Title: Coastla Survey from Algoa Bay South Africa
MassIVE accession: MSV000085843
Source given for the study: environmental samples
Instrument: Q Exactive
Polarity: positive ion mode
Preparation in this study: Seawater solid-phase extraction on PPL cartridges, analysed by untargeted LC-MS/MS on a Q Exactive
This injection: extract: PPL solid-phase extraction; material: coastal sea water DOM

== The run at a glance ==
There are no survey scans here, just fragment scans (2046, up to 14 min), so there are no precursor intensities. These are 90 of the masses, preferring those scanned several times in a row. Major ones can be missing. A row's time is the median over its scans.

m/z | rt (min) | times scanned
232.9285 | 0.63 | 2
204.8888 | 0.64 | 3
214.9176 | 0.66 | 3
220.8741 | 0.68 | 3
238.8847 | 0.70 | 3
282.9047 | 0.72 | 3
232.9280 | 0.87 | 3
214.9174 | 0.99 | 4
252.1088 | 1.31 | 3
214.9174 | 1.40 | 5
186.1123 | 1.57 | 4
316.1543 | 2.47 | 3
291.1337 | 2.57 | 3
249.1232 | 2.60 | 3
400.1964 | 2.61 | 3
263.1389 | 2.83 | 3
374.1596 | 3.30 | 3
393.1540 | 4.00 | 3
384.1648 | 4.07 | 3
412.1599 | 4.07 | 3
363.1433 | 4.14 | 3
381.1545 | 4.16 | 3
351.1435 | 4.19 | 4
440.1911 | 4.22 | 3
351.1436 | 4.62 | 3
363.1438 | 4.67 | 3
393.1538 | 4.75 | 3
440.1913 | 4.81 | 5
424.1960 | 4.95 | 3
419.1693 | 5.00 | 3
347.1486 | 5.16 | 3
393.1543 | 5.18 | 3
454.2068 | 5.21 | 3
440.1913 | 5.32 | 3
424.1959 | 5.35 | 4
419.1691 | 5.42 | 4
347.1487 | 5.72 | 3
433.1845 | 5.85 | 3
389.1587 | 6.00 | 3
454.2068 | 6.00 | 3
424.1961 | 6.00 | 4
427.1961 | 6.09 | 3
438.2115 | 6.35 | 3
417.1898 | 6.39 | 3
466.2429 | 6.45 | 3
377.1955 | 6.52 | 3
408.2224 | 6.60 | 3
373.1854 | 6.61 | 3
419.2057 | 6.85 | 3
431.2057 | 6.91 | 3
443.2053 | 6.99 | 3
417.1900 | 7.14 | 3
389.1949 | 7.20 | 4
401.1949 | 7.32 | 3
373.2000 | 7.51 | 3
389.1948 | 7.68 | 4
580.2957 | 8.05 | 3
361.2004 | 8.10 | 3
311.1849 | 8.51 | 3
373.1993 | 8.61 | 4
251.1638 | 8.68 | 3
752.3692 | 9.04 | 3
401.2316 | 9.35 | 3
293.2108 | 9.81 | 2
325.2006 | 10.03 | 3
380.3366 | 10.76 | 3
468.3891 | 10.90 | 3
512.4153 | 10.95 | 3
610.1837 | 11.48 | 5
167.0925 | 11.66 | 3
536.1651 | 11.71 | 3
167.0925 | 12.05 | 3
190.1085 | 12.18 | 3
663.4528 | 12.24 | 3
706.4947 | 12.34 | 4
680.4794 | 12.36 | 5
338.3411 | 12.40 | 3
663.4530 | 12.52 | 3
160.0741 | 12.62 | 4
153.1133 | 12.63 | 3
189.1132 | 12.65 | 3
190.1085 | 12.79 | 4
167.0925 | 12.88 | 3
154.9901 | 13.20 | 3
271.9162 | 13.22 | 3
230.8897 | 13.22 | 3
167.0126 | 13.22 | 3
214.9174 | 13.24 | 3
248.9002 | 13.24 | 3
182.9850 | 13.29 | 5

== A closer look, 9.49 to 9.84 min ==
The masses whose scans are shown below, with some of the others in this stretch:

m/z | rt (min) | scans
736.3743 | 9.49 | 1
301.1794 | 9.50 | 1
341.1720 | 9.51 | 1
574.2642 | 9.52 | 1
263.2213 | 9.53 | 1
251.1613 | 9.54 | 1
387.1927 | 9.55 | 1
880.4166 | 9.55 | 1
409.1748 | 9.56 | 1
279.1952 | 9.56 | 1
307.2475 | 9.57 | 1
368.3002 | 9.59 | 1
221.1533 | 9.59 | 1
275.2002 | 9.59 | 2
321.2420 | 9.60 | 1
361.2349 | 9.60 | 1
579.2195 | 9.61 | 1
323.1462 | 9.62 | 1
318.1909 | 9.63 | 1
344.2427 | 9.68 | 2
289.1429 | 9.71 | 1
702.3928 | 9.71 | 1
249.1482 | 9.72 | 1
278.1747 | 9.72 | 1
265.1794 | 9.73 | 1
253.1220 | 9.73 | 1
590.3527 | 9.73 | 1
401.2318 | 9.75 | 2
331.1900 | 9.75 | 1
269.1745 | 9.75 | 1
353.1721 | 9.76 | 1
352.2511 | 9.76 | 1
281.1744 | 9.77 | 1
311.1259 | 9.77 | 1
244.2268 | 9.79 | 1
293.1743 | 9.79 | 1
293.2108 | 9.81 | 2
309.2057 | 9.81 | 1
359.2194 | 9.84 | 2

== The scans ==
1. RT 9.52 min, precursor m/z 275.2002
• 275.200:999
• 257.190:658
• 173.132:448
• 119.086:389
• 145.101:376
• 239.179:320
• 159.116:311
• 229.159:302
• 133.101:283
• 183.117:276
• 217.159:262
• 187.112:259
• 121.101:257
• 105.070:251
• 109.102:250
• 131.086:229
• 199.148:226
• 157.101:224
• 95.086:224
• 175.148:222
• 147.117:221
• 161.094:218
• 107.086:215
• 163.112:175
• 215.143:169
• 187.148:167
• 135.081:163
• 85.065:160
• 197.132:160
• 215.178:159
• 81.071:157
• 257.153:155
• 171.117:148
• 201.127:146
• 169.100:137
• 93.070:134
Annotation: Ion formula C18H27O2+; adduct and structure open. (p = 1.00). Class: Prenol lipids.
Fragment ions: 81.071 C6H9+; 85.065 C5H9O+; 93.070 C7H9+; 95.086 C7H11+; 105.070 C8H9+; 107.086 C8H11+; 109.102 C8H13+; 119.086 C9H11+; 121.101 C9H13+; 131.086 C10H11+; 133.101 C10H13+; 145.101 C11H13+; 147.117 C11H15+; 157.101 C12H13+; 159.116 C12H15+; 163.112 C11H15O+; 171.117 C13H15+; 173.132 C13H17+; 175.148 C13H19+; 187.112 C13H15O+ loss of C5H12O; 187.148 C14H19+ loss of C4H8O2; 197.132 C15H17+; 199.148 C15H19+ loss of C3H8O2; 201.127 C14H17O+ loss of C4H10O; 215.143 C15H19O+ loss of C3H8O; 217.159 C15H21O+ loss of C3H6O; 229.159 C16H21O+ loss of C2H6O; 239.179 C18H23+ loss of 2 H2O; 257.190 C18H25O+ loss of H2O; 275.200 precursor

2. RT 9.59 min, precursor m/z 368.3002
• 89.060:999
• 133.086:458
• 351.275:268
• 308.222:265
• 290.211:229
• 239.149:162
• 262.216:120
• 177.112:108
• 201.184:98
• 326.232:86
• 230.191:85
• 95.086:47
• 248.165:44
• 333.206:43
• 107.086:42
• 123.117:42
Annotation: Ion C18H42NO6+, likely [M+NH4]+ of C18H38O6; structure open. (p = 0.94). Class: Organooxygen compounds.
Fragment ions: 89.060 C4H9O2+; 95.086 C7H11+; 107.086 C8H11+; 123.117 C9H15+; 133.086 C6H13O3+; 177.112 C8H17O4+; 201.184 C12H25O2+; 239.149 C10H23O6+; 351.275 C18H39O6+ loss of NH3
Ranked candidates for C18H38O6 [M+NH4]+: 3,6,9,12,15-Pentaoxatricosan-1-ol, CCCCCCCCOCCOCCOCCOCCOCCO 37%; CCC(C)CCCCOCCOCCOCCOCCOCCO 3%; something else 60%

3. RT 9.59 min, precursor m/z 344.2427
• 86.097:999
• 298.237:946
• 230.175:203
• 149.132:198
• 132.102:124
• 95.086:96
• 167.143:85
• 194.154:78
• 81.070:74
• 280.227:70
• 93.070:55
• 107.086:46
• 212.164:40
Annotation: Ion C18H34NO5+, likely [M+H]+ of C18H33NO5; structure open. (p = 0.96). Class: Carboxylic acids and derivatives.
Fragment ions: 81.070 C6H9+; 86.097 C5H12N+; 93.070 C7H9+; 95.086 C7H11+; 107.086 C8H11+; 132.102 C6H14NO2+; 149.132 C11H17+; 167.143 C11H19O+; 194.154 C12H20NO+; 212.164 C12H22NO2+; 230.175 C12H24NO3+; 280.227 C17H30NO2+ loss of CH2O2 + H2O; 298.237 C17H32NO3+ loss of CH2O2

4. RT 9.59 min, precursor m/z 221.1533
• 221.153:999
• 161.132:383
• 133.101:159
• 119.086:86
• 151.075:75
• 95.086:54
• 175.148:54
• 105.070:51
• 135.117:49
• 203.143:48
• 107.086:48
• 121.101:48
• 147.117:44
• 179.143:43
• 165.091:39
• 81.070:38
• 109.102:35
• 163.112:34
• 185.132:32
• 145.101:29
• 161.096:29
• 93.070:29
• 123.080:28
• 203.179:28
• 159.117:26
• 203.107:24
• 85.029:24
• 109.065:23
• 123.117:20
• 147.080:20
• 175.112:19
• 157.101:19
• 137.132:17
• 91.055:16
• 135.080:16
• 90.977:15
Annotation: Level 3: related to the [M+H-H2O]+ ion of Walleminone, C=C1CC(O)C(O)C(C)C(=O)CC2C1CC2(C)C, with -CH2 (-14.0157 Da). That gives C14H21O2+. The link is tentative.
Fragment ions: 81.070 C6H9+; 91.055 C7H7+; 93.070 C7H9+; 95.086 C7H11+; 105.070 C8H9+; 107.086 C8H11+; 109.065 C7H9O+; 109.102 C8H13+; 119.086 C9H11+; 121.101 C9H13+; 123.080 C8H11O+ loss of C6H10O; 123.117 C9H15+ loss of C5H6O2; 133.101 C10H13+ loss of C4H8O2; 135.117 C10H15+ loss of C4H6O2; 145.101 C11H13+ loss of C3H8O2; 147.080 C10H11O+ loss of C4H10O; 147.117 C11H15+ loss of C3H6O2; 151.075 C9H11O2+ loss of C5H10; 157.101 C12H13+; 159.117 C12H15+ loss of C2H6O2; 161.096 C11H13O+ loss of C3H8O; 161.132 C12H17+ loss of C2H4O2; 163.112 C11H15O+ loss of C3H6O; 165.091 C10H13O2+ loss of C4H8; 175.112 C12H15O+ loss of C2H6O; 175.148 C13H19+ loss of CH2O2; 185.132 C14H17+ loss of 2 H2O; 203.143 C14H19O+ loss of H2O; 221.153 precursor

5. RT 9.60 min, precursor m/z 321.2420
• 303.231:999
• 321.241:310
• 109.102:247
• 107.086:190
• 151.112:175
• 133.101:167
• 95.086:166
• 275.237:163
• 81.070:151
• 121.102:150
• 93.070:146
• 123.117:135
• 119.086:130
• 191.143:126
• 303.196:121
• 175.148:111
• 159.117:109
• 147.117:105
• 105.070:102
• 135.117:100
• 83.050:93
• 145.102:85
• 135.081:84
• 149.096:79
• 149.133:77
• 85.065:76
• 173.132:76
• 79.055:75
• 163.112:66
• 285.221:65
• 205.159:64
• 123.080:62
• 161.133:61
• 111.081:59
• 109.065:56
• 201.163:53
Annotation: Ion formula C20H33O3+; adduct and structure open. (p = 1.00).
Fragment ions: 79.055 C6H7+; 81.070 C6H9+; 83.050 C5H7O+; 85.065 C5H9O+; 93.070 C7H9+; 95.086 C7H11+; 105.070 C8H9+; 107.086 C8H11+; 109.065 C7H9O+; 109.102 C8H13+; 111.081 C7H11O+; 119.086 C9H11+; 121.102 C9H13+; 123.080 C8H11O+; 123.117 C9H15+; 133.101 C10H13+; 135.117 C10H15+; 145.102 C11H13+; 147.117 C11H15+; 149.096 C10H13O+; 149.133 C11H17+; 151.112 C10H15O+; 159.117 C12H15+; 161.133 C12H17+; 163.112 C11H15O+; 173.132 C13H17+; 175.148 C13H19+; 191.143 C13H19O+; 201.163 C15H21+; 205.159 C14H21O+; 275.237 C19H31O+ loss of CH2O2; 285.221 C20H29O+ loss of 2 H2O; 321.241 precursor

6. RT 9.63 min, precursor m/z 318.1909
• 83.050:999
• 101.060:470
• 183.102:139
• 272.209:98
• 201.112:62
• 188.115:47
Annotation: Ion formula C15H28NO6+; adduct and structure open. (p = 1.00).
Fragment ions: 83.050 C5H7O+; 101.060 C5H9O2+; 183.102 C10H15O3+; 201.112 C10H17O4+

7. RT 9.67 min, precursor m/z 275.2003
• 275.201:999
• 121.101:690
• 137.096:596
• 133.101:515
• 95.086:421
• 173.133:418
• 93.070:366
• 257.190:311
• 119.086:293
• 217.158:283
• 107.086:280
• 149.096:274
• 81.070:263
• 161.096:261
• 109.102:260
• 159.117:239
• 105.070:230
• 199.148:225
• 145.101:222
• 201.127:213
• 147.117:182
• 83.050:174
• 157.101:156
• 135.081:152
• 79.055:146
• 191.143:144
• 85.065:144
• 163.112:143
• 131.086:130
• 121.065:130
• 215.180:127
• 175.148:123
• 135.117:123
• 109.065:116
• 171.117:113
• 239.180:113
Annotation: Ion formula C18H27O2+; adduct and structure open. (p = 1.00).
Fragment ions: 79.055 C6H7+; 81.070 C6H9+; 83.050 C5H7O+; 85.065 C5H9O+; 93.070 C7H9+; 95.086 C7H11+; 105.070 C8H9+; 107.086 C8H11+; 109.065 C7H9O+; 109.102 C8H13+; 119.086 C9H11+; 121.065 C8H9O+; 121.101 C9H13+; 131.086 C10H11+; 133.101 C10H13+; 135.117 C10H15+; 137.096 C9H13O+; 145.101 C11H13+; 147.117 C11H15+; 149.096 C10H13O+; 157.101 C12H13+; 159.117 C12H15+; 161.096 C11H13O+; 163.112 C11H15O+; 171.117 C13H15+; 173.133 C13H17+; 175.148 C13H19+; 191.143 C13H19O+ loss of C5H8O; 199.148 C15H19+ loss of C3H8O2; 201.127 C14H17O+ loss of C4H10O; 215.180 C16H23+ loss of C2H4O2; 217.158 C15H21O+ loss of C3H6O; 239.180 C18H23+ loss of 2 H2O; 257.190 C18H25O+ loss of H2O; 275.201 precursor

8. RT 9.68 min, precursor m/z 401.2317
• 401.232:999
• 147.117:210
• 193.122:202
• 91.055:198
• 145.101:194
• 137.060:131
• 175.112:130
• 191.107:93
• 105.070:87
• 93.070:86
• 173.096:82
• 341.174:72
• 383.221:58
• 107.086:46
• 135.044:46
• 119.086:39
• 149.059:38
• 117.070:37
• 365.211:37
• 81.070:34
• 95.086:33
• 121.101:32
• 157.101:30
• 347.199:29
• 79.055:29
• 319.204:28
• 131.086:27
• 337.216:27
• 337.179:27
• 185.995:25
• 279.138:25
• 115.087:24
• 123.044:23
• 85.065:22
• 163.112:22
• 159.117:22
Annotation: Ion formula C24H33O5+; adduct and structure open. (p = 1.00).
Fragment ions: 79.055 C6H7+; 81.070 C6H9+; 85.065 C5H9O+; 91.055 C7H7+; 93.070 C7H9+; 95.086 C7H11+; 105.070 C8H9+; 107.086 C8H11+; 117.070 C9H9+; 119.086 C9H11+; 121.101 C9H13+; 123.044 C7H7O2+; 131.086 C10H11+; 135.044 C8H7O2+; 137.060 C8H9O2+; 145.101 C11H13+; 147.117 C11H15+; 149.059 C9H9O2+; 157.101 C12H13+; 159.117 C12H15+; 163.112 C11H15O+; 173.096 C12H13O+; 175.112 C12H15O+; 191.107 C12H15O2+; 193.122 C12H17O2+; 337.216 C23H29O2+ loss of CH2O2 + H2O; 365.211 C24H29O3+ loss of 2 H2O; 383.221 C24H31O4+ loss of H2O; 401.232 precursor

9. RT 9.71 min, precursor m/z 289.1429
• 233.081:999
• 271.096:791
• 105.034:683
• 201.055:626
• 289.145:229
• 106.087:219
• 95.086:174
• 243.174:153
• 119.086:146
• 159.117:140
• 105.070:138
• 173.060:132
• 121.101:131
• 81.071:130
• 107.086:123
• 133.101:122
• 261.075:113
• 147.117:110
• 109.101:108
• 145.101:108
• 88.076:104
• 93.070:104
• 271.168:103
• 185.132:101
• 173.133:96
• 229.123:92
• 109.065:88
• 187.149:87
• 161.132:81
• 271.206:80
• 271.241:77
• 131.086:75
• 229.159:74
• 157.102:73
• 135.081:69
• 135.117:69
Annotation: Ion formula C17H21O4+; adduct and structure open. (p = 0.99).
Fragment ions: 81.071 C6H9+; 93.070 C7H9+; 95.086 C7H11+; 105.034 C7H5O+; 105.070 C8H9+; 107.086 C8H11+; 109.065 C7H9O+; 109.101 C8H13+; 119.086 C9H11+; 121.101 C9H13+; 131.086 C10H11+; 133.101 C10H13+; 135.117 C10H15+; 145.101 C11H13+; 147.117 C11H15+; 157.102 C12H13+; 159.117 C12H15+; 161.132 C12H17+; 173.060 C11H9O2+; 173.133 C13H17+; 185.132 C14H17+; 187.149 C14H19+; 201.055 C12H9O3+ loss of C5H12O; 229.123 C15H17O2+ loss of C2H4O2; 233.081 C13H13O4+ loss of C4H8; 289.145 precursor

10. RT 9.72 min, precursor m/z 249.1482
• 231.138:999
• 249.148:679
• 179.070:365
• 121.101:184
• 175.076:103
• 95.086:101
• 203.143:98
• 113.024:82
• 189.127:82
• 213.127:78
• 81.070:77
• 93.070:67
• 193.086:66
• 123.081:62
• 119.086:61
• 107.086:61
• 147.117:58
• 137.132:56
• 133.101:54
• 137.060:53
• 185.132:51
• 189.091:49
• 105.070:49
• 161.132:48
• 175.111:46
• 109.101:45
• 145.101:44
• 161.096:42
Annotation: Ion C15H21O3+, likely [M+H]+ of C15H20O3; structure open. (p = 0.77).
Fragment ions: 81.070 C6H9+; 93.070 C7H9+; 95.086 C7H11+; 105.070 C8H9+; 107.086 C8H11+; 109.101 C8H13+; 113.024 C5H5O3+; 119.086 C9H11+; 121.101 C9H13+; 123.081 C8H11O+; 133.101 C10H13+; 137.060 C8H9O2+; 137.132 C10H17+; 145.101 C11H13+; 147.117 C11H15+; 161.096 C11H13O+ loss of C4H8O2; 161.132 C12H17+ loss of C3H4O3; 175.076 C11H11O2+ loss of C4H10O; 175.111 C12H15O+ loss of C3H6O2; 179.070 C10H11O3+ loss of C5H10; 185.132 C14H17+ loss of CH2O2 + H2O; 189.091 C12H13O2+ loss of C3H8O; 189.127 C13H17O+ loss of C2H4O2; 193.086 C11H13O3+ loss of C4H8; 203.143 C14H19O+ loss of CH2O2; 213.127 C15H17O+ loss of 2 H2O; 231.138 C15H19O2+ loss of H2O; 249.148 precursor

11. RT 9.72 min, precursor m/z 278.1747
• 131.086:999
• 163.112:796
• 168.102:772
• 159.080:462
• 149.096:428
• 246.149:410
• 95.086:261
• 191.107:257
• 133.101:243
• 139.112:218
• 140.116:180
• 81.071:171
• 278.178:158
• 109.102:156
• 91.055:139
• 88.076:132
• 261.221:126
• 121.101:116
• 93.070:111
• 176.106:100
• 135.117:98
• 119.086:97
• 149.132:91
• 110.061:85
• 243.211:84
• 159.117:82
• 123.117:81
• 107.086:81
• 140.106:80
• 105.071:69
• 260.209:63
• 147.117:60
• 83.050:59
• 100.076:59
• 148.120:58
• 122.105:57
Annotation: Ion C16H24NO3+, likely [M+H]+ of C16H23NO3; structure open. (p = 0.82).
Fragment ions: 81.071 C6H9+; 83.050 C5H7O+; 88.076 C4H10NO+; 91.055 C7H7+; 93.070 C7H9+; 95.086 C7H11+; 100.076 C5H10NO+; 105.071 C8H9+; 107.086 C8H11+; 109.102 C8H13+; 110.061 C6H8NO+; 119.086 C9H11+; 121.101 C9H13+; 123.117 C9H15+; 131.086 C10H11+; 133.101 C10H13+; 135.117 C10H15+; 139.112 C9H15O+; 147.117 C11H15+; 149.096 C10H13O+; 149.132 C11H17+; 159.080 C11H11O+; 159.117 C12H15+; 163.112 C11H15O+; 168.102 C9H14NO2+; 191.107 C12H15O2+ loss of C4H9NO; 246.149 C15H20NO2+ loss of CH4O; 278.178 precursor

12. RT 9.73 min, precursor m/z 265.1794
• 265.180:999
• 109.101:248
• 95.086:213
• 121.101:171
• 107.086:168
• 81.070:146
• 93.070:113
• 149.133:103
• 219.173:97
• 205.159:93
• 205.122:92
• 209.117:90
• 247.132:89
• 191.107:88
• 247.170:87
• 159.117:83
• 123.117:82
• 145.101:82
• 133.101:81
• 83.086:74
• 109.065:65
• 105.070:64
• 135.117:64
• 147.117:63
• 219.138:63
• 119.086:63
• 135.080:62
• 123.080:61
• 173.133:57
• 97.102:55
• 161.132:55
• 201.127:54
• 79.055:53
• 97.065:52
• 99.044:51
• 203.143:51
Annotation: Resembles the [M+H-H2O]+ spectrum of 5-hydroxyculmorin (CC1(C)C(O)CCC2(C)C3C(O)CC2(C)C(O)C31, m/z 237.1849); the precursor differs by +CO. Ion formula C16H25O3+. The formula is firmer than the structure.
Fragment ions: 79.055 C6H7+; 81.070 C6H9+; 83.086 C6H11+; 93.070 C7H9+; 95.086 C7H11+; 97.065 C6H9O+; 97.102 C7H13+; 105.070 C8H9+; 107.086 C8H11+; 109.065 C7H9O+; 109.101 C8H13+; 119.086 C9H11+; 121.101 C9H13+; 123.080 C8H11O+; 123.117 C9H15+; 133.101 C10H13+; 135.117 C10H15+; 145.101 C11H13+; 147.117 C11H15+; 149.133 C11H17+; 159.117 C12H15+; 161.132 C12H17+; 173.133 C13H17+ loss of C3H8O3; 191.107 C12H15O2+ loss of C4H10O; 201.127 C14H17O+; 203.143 C14H19O+ loss of C2H6O2; 205.159 C14H21O+ loss of C2H4O2; 247.170 C16H23O2+ loss of H2O; 265.180 precursor

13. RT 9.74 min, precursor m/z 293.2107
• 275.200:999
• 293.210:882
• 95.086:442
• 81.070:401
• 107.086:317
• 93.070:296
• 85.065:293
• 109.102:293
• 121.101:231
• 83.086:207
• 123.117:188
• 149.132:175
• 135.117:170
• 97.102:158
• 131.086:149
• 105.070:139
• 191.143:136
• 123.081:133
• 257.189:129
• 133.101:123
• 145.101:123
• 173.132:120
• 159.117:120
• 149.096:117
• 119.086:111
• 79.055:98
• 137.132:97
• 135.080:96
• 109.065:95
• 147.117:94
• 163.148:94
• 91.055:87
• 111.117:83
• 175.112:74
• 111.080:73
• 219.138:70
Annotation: Ion formula C18H29O3+; adduct and structure open. (p = 1.00). Class: Fatty Acyls.
Fragment ions: 79.055 C6H7+; 81.070 C6H9+; 83.086 C6H11+; 85.065 C5H9O+; 91.055 C7H7+; 93.070 C7H9+; 95.086 C7H11+; 97.102 C7H13+; 105.070 C8H9+; 107.086 C8H11+; 109.065 C7H9O+; 109.102 C8H13+; 111.080 C7H11O+; 111.117 C8H15+; 119.086 C9H11+; 121.101 C9H13+; 123.081 C8H11O+; 123.117 C9H15+; 131.086 C10H11+; 133.101 C10H13+; 135.117 C10H15+; 137.132 C10H17+; 145.101 C11H13+; 147.117 C11H15+; 149.096 C10H13O+; 149.132 C11H17+; 159.117 C12H15+; 163.148 C12H19+; 173.132 C13H17+; 175.112 C12H15O+; 191.143 C13H19O+; 219.138 C14H19O2+ loss of C4H10O; 275.200 C18H27O2+ loss of H2O; 293.210 precursor

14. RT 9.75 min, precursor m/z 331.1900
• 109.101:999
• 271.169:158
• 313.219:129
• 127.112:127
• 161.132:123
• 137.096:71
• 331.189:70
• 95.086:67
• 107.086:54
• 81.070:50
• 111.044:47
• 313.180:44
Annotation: Ion formula C20H27O4+; adduct and structure open. (p = 0.99).
Fragment ions: 81.070 C6H9+; 95.086 C7H11+; 107.086 C8H11+; 109.101 C8H13+; 111.044 C6H7O2+; 127.112 C8H15O+; 137.096 C9H13O+; 161.132 C12H17+; 271.169 C18H23O2+ loss of C2H4O2; 313.180 C20H25O3+ loss of H2O; 331.189 precursor

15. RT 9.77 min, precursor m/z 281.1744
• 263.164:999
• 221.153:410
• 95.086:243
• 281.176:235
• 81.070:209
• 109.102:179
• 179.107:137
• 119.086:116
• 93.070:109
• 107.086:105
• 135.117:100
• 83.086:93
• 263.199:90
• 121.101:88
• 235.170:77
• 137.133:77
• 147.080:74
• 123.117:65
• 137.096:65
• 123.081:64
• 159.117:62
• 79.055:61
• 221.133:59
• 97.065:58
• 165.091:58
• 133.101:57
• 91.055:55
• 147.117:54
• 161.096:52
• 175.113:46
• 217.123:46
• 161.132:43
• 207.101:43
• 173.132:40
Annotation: Ion formula C16H25O4+; adduct and structure open. (p = 0.99).
Fragment ions: 79.055 C6H7+; 81.070 C6H9+; 83.086 C6H11+; 91.055 C7H7+; 93.070 C7H9+; 95.086 C7H11+; 97.065 C6H9O+; 107.086 C8H11+; 109.102 C8H13+; 119.086 C9H11+; 121.101 C9H13+; 123.081 C8H11O+; 123.117 C9H15+; 133.101 C10H13+; 135.117 C10H15+; 137.096 C9H13O+; 137.133 C10H17+; 147.080 C10H11O+; 147.117 C11H15+; 159.117 C12H15+; 161.096 C11H13O+; 161.132 C12H17+; 165.091 C10H13O2+; 173.132 C13H17+; 175.113 C12H15O+; 179.107 C11H15O2+; 217.123 C14H17O2+; 221.153 C14H21O2+ loss of C2H4O2; 235.170 C15H23O2+ loss of CH2O2; 263.164 C16H23O3+ loss of H2O; 281.176 precursor

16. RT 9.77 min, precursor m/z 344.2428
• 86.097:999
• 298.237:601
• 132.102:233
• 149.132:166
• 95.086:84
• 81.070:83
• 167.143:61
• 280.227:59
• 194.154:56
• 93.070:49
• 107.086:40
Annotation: Level 3: related to the [M+H]+ ion of 3-hydroxydecanoyl leucine, CCCCCCCC(O)CC(=O)NC(CC(C)C)C(=O)O, with +C2H2O (+42.0106 Da). Ion C18H34NO5+, neutral C18H33NO5. Treat the relationship as a lead only.
Fragment ions: 81.070 C6H9+; 86.097 C5H12N+; 93.070 C7H9+; 95.086 C7H11+; 107.086 C8H11+; 132.102 C6H14NO2+; 280.227 C17H30NO2+ loss of CH2O2 + H2O; 298.237 C17H32NO3+ loss of CH2O2

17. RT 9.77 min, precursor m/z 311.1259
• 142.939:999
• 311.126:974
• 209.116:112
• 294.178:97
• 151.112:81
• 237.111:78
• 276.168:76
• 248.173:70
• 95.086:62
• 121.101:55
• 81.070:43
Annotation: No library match. No formula scored well. Small ions: 151.112 C10H15O+, 121.101 C9H13+, 95.086 C7H11+.

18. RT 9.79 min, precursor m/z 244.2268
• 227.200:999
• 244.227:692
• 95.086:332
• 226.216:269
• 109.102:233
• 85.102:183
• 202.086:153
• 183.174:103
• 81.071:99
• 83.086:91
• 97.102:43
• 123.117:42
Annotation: Tentatively N-lauroylethanolamine, CCCCCCCCCCCC(=O)NCCO or a related isomer (C14H29NO2, [M+H]+). (p = 0.52). Class: Organonitrogen compounds.
Fragment ions: 81.071 C6H9+; 83.086 C6H11+; 85.102 C6H13+; 95.086 C7H11+; 97.102 C7H13+; 109.102 C8H13+; 123.117 C9H15+; 183.174 C12H23O+ loss of C2H7NO; 226.216 C14H28NO+ loss of H2O; 227.200 C14H27O2+ loss of NH3; 244.227 precursor

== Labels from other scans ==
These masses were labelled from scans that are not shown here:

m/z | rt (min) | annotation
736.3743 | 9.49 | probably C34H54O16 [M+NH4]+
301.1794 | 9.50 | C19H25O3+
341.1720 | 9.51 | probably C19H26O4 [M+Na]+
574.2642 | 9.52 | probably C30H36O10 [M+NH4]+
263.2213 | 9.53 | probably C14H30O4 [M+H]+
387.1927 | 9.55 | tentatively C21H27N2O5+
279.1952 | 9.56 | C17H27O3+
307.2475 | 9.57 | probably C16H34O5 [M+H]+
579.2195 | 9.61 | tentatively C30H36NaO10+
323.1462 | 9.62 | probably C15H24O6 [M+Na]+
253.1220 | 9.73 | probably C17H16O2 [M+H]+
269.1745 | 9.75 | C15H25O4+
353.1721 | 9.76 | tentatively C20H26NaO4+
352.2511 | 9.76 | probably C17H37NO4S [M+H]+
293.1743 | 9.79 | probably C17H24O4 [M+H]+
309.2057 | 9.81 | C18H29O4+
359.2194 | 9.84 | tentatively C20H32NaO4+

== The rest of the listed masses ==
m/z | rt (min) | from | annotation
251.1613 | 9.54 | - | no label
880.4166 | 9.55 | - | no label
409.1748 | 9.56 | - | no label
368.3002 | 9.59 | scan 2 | probably C18H38O6 [M+NH4]+
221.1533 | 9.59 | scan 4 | C14H21O2+
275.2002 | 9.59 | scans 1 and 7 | C18H27O2+
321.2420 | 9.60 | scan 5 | C20H33O3+
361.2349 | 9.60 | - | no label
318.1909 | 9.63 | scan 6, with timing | probably [M+NH4]+ of the molecule that gives 323.1462 (C15H24O6)
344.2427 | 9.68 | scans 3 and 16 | probably C18H33NO5 [M+H]+
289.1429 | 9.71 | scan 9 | C17H21O4+
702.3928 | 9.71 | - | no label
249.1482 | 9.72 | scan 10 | probably C15H20O3 [M+H]+
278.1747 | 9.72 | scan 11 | probably C16H23NO3 [M+H]+
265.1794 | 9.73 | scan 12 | C16H25O3+
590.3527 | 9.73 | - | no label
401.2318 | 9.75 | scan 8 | C24H33O5+
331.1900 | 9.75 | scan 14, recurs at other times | C20H27O4+ (perhaps background, or a peak's tail)
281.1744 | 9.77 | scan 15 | C16H25O4+
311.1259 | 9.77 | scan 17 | no label
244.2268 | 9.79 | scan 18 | tentatively N-lauroylethanolamine or an isomer, C14H29NO2 [M+H]+
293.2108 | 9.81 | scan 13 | C18H29O3+

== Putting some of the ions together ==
- At 9.62 min, 2 masses probably come from one molecule, C15H24O6: 323.1462 [M+Na]+ and 318.1909 [M+NH4]+.